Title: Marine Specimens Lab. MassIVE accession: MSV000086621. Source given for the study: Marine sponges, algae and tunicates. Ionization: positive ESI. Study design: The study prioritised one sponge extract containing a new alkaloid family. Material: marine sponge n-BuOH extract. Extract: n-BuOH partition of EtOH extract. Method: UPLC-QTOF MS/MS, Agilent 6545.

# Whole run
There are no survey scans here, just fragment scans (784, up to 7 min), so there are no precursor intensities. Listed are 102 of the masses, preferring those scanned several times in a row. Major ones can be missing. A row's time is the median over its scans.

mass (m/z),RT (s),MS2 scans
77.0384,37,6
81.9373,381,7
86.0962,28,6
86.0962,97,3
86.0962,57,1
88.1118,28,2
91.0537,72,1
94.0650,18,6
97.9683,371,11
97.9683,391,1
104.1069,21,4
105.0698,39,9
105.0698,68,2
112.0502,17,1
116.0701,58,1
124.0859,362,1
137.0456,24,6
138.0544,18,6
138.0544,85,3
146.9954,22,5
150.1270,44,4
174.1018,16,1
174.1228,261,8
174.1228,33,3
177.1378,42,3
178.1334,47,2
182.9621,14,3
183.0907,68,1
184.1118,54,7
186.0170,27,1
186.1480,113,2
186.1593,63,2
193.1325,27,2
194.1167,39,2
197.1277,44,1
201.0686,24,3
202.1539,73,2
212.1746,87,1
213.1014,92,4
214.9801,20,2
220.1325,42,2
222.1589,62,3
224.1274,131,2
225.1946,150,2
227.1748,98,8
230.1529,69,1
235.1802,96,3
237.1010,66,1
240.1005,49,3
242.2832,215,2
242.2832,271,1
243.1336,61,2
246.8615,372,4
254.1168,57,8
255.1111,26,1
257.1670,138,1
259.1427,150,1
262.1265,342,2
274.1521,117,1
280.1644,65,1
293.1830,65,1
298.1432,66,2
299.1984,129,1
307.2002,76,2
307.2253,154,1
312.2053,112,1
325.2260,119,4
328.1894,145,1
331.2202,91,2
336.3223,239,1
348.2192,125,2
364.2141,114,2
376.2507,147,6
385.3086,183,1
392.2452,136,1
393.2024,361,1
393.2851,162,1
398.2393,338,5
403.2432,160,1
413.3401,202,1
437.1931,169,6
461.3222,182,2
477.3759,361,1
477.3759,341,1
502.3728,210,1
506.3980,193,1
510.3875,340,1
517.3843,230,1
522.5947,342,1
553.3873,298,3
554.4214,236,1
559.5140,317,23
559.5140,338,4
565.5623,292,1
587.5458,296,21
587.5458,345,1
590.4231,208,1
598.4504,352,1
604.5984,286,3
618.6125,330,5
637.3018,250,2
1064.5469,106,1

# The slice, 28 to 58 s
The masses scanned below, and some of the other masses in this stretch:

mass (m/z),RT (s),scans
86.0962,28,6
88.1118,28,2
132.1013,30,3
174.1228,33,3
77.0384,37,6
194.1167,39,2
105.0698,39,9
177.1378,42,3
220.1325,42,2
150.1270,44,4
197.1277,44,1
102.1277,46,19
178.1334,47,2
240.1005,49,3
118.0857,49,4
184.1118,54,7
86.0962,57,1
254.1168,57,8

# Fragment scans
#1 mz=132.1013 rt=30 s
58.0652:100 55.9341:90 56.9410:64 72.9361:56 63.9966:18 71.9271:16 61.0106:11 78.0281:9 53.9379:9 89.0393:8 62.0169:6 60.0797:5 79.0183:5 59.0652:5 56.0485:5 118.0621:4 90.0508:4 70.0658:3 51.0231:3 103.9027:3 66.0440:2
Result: Likely formula C6H13NO2 ([M+H]+, ion C6H14NO2+). Much of the strong signal is not assigned to this ion.

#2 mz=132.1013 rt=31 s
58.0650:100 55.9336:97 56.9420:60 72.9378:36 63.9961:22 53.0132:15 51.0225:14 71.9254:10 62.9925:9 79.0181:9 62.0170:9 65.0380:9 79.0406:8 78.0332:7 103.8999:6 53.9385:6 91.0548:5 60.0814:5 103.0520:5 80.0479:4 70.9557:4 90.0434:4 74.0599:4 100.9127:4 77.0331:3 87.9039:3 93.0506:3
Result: The ion is C6H14NO2+. Much of the strong signal is not assigned to this ion.

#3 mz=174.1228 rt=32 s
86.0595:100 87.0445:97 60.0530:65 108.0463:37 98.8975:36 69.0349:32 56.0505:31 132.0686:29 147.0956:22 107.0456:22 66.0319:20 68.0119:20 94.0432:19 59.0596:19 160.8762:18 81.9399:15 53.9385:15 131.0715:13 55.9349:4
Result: Tentative composition C7H16N3O2+. Much of the strong signal is not assigned to this ion.

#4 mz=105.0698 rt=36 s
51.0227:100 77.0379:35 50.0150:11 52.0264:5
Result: The ion is C8H9+. Estimated probability 1.00.
Peaks: 51.0227 = C4H3+ loss of C4H6; 77.0379 = C6H5+ loss of C2H4

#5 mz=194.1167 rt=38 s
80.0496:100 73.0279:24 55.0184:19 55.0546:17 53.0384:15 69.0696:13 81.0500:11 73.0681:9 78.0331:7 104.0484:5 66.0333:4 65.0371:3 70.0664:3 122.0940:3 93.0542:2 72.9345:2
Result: [M]+ of C11H16NO2, probably 6-pyridin-1-ium-1-ylhexanoic acid, O=C(O)CCCCC[n+]1ccccc1. Estimated probability 0.74.
Peaks: 53.0384 = C4H5+ loss of C7H11NO2; 55.0184 = C3H3O+ loss of C8H13NO; 55.0546 = C4H7+ loss of C7H9NO2; 66.0333 = C4H4N+ loss of C7H12O2; 69.0696 = C5H9+ loss of C6H7NO2; 73.0279 = C3H5O2+ loss of C8H11N; 78.0331 = C5H4N+ loss of C6H12O2; 80.0496 = C5H6N+ loss of C6H10O2; 104.0484 = C7H6N+ loss of C4H10O2
Chance of each structure for C11H16NO2 [M]+: 6-pyridin-1-ium-1-ylhexanoic acid, O=C(O)CCCCC[n+]1ccccc1, p=0.74; other, p=0.26

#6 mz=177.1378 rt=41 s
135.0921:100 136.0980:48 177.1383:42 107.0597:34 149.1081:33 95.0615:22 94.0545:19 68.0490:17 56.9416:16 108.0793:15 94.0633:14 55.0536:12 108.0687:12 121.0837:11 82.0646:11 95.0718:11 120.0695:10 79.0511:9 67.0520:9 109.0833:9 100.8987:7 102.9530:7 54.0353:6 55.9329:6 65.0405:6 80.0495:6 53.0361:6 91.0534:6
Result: Likely formula C11H16N2 ([M+H]+, ion C11H17N2+). Estimated probability 0.91.
Peaks: 55.0536 = C4H7+ loss of C7H10N2; 68.0490 = C4H6N+ loss of C7H11N; 80.0495 = C5H6N+ loss of C6H11N; 82.0646 = C5H8N+ loss of C6H9N; 91.0534 = C7H7+ loss of C4H10N2; 95.0615 = C5H7N2+ loss of C6H10; 107.0597 = C6H7N2+ loss of C5H10; 108.0793 = C7H10N+ loss of C4H7N; 135.0921 = C8H11N2+ loss of C3H6; 149.1081 = C9H13N2+ loss of C2H4; 177.1383 = C11H17N2+ precursor
Chance of each structure for C11H16N2 [M+H]+: 1,2,3,4,6,7,8,9-octahydropyrido[1,2-a]benzimidazole, C1CCc2c(nc3n2CCCC3)C1, p=0.14; c1c(CC2CC2)nc2n1CCCC2 (in silico), p=0.05; other, p=0.81

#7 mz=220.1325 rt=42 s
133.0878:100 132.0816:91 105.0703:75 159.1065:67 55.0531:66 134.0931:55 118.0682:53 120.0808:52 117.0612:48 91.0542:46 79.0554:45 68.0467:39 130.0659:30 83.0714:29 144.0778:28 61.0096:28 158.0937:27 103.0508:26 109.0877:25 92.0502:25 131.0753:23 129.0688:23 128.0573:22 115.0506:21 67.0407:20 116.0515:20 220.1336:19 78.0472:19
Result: The ion is C13H18NO2+. Estimated probability 1.00.
Peaks: 55.0531 = C4H7+ loss of C9H11NO2; 79.0554 = C6H7+ loss of C7H11NO2; 91.0542 = C7H7+ loss of C6H11NO2; 92.0502 = C6H6N+ loss of C7H12O2; 105.0703 = C8H9+ loss of C5H9NO2; 120.0808 = C8H10N+ loss of C5H8O2; 129.0688 = C10H9+ loss of C3H9NO2; 130.0659 = C9H8N+ loss of C4H10O2; 132.0816 = C9H10N+ loss of C4H8O2; 220.1336 = C13H18NO2+ precursor
Chance of each structure for C13H17NO2 [M+H]+: alminoprofen, C=C(C)CNc1ccc(C(C)C(=O)O)cc1, p=0.24; 2-methyl-N,N-bis(oxiran-2-ylmethyl)aniline, Cc1ccccc1N(CC1CO1)CC1CO1, p=0.05; other, p=0.71

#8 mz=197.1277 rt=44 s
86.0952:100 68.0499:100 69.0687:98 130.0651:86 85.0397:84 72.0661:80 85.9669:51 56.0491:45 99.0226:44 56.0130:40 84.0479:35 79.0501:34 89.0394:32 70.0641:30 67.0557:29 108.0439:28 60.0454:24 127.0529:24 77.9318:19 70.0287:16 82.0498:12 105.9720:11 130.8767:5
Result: Tentative composition C10H17N2O2+. Estimated probability 0.66.
Peaks: 56.0130 = C2H2NO+ loss of C8H15NO; 56.0491 = C3H6N+ loss of C7H11NO2; 60.0454 = C2H6NO+ loss of C8H11NO; 68.0499 = C4H6N+ loss of C6H11NO2; 69.0687 = C5H9+ loss of C5H8N2O2; 70.0287 = C3H4NO+ loss of C7H13NO; 70.0641 = C4H8N+ loss of C6H9NO2; 85.0397 = C3H5N2O+ loss of C7H12O; 86.0952 = C5H12N+ loss of C5H5NO2; 89.0394 = C7H5+; 108.0439 = C6H6NO+ loss of C4H11NO; 130.0651 = C9H8N+
Chance of each structure for C10H16N2O2 [M+H]+: 5-(2-methylpropyl)-3-prop-2-enylimidazolidine-2,4-dione, C=CCN1C(=O)NC(CC(C)C)C1=O, p=0.19; 5-butan-2-yl-3-prop-2-enylimidazolidine-2,4-dione, C=CCN1C(=O)NC(C(C)CC)C1=O, p=0.04; other, p=0.77

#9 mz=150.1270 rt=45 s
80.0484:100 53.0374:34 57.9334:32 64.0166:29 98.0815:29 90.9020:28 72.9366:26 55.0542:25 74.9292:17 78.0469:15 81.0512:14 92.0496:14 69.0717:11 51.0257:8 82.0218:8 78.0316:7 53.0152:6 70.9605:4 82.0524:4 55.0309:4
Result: Tentative composition C10H16N+. Estimated probability 0.82.
Peaks: 53.0374 = C4H5+ loss of C6H11N; 55.0542 = C4H7+ loss of C6H9N; 64.0166 = C4H2N+ loss of C6H14; 80.0484 = C5H6N+ loss of C5H10; 92.0496 = C6H6N+ loss of C4H10

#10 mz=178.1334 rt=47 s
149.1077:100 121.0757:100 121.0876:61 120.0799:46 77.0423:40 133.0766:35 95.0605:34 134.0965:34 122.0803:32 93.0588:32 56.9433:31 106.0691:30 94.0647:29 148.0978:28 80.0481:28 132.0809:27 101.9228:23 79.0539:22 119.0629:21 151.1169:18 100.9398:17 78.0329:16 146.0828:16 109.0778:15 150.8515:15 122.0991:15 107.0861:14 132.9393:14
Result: Tentative composition C10H16N3+. Estimated probability 0.57.
Peaks: 78.0329 = C5H4N+ loss of C5H12N2; 79.0539 = C6H7+ loss of C4H9N3; 80.0481 = C5H6N+ loss of C5H10N2; 94.0647 = C6H8N+ loss of C4H8N2; 95.0605 = C5H7N2+ loss of C5H9N; 107.0861 = C8H11+ loss of C2H5N3; 120.0799 = C8H10N+ loss of C2H6N2; 121.0757 = C7H9N2+ loss of C3H7N; 132.0809 = C9H10N+ loss of CH6N2; 133.0766 = C8H9N2+ loss of C2H7N; 134.0965 = C9H12N+ loss of CH4N2; 149.1077 = C9H13N2+ loss of CH3N

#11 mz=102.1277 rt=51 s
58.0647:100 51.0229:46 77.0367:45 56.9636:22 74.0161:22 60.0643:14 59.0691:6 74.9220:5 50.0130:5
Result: Tentative composition C6H16N+. This scan alone may not settle the call.

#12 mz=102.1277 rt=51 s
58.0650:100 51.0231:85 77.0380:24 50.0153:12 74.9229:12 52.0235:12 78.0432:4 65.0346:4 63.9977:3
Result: Likely formula C6H15N ([M+H]+, ion C6H16N+).

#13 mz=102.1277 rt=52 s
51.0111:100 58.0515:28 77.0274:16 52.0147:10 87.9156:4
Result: Tentative composition C6H16N+. This scan alone may not settle the call.

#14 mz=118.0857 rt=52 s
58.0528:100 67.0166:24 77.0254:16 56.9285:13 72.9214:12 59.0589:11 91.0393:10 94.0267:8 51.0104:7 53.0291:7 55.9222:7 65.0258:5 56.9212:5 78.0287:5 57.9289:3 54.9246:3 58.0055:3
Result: The ion is C5H12NO2+. Much of the strong signal is not assigned to this ion.

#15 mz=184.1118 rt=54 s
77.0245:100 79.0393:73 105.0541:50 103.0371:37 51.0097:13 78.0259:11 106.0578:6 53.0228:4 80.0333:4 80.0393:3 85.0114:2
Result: The ion is C13H14N+. This scan alone may not settle the call. Much of the strong signal is not assigned to this ion.

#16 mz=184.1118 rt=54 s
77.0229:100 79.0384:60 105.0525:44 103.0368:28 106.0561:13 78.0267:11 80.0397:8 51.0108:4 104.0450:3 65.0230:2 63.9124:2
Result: The ion is C13H14N+. This scan alone may not settle the call. Much of the strong signal is not assigned to this ion.

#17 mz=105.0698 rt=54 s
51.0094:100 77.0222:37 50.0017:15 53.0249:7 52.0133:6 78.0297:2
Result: Tentative composition C8H9+. Much of the strong signal is not assigned to this ion.

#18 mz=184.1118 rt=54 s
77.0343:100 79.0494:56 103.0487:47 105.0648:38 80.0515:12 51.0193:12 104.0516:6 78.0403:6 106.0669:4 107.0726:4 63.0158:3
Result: The ion is C13H14N+. This scan alone may not settle the call. Much of the strong signal is not assigned to this ion.

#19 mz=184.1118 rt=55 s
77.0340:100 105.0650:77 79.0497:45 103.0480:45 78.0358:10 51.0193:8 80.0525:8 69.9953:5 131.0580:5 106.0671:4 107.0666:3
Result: The ion is C13H14N+. This scan alone may not settle the call. Much of the strong signal is not assigned to this ion.

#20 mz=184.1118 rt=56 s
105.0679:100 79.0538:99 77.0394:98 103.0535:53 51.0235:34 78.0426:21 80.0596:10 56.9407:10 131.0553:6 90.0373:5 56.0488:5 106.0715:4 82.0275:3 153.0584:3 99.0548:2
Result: Likely formula C13H14N ([M]+, ion C13H14N+). Estimated probability 0.90.
Peaks: 51.0235 = C4H3+ loss of C9H11N; 56.0488 = C3H6N+ loss of C10H8; 77.0394 = C6H5+ loss of C7H9N; 79.0538 = C6H7+ loss of C7H7N; 103.0535 = C8H7+ loss of C5H7N
Chance of each structure for C13H14N [M]+: 1-[(3-methylphenyl)methyl]pyridin-1-ium, Cc1cccc(C[n+]2ccccc2)c1, p=0.15; 1-[(2-methylphenyl)methyl]pyridin-1-ium, Cc1ccccc1C[n+]1ccccc1, p=0.07; other, p=0.78

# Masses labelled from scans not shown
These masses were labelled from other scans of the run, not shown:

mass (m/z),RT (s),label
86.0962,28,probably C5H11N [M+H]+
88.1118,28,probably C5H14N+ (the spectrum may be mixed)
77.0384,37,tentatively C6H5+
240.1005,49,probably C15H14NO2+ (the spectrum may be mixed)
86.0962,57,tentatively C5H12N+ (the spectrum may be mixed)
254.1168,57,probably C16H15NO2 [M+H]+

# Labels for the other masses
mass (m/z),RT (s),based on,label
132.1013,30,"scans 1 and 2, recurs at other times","probably C6H13NO2 [M+H]+ (the spectrum may be mixed) (perhaps background, or a peak's tail)"
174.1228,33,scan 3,tentatively C7H16N3O2+ (the spectrum may be mixed)
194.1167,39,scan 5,"likely 6-pyridin-1-ium-1-ylhexanoic acid, C11H16NO2 [M]+"
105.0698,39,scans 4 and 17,C8H9+
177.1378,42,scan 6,probably C11H16N2 [M+H]+
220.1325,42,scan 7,C13H18NO2+
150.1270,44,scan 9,tentatively C10H16N+
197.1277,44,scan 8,tentatively C10H17N2O2+
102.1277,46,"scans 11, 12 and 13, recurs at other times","probably C6H15N [M+H]+ (perhaps background, or a peak's tail)"
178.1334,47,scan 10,tentatively C10H16N3+
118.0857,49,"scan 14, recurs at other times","probably C5H12NO2+ (the spectrum may be mixed) (perhaps background, or a peak's tail)"
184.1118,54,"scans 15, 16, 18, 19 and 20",probably C13H14N [M]+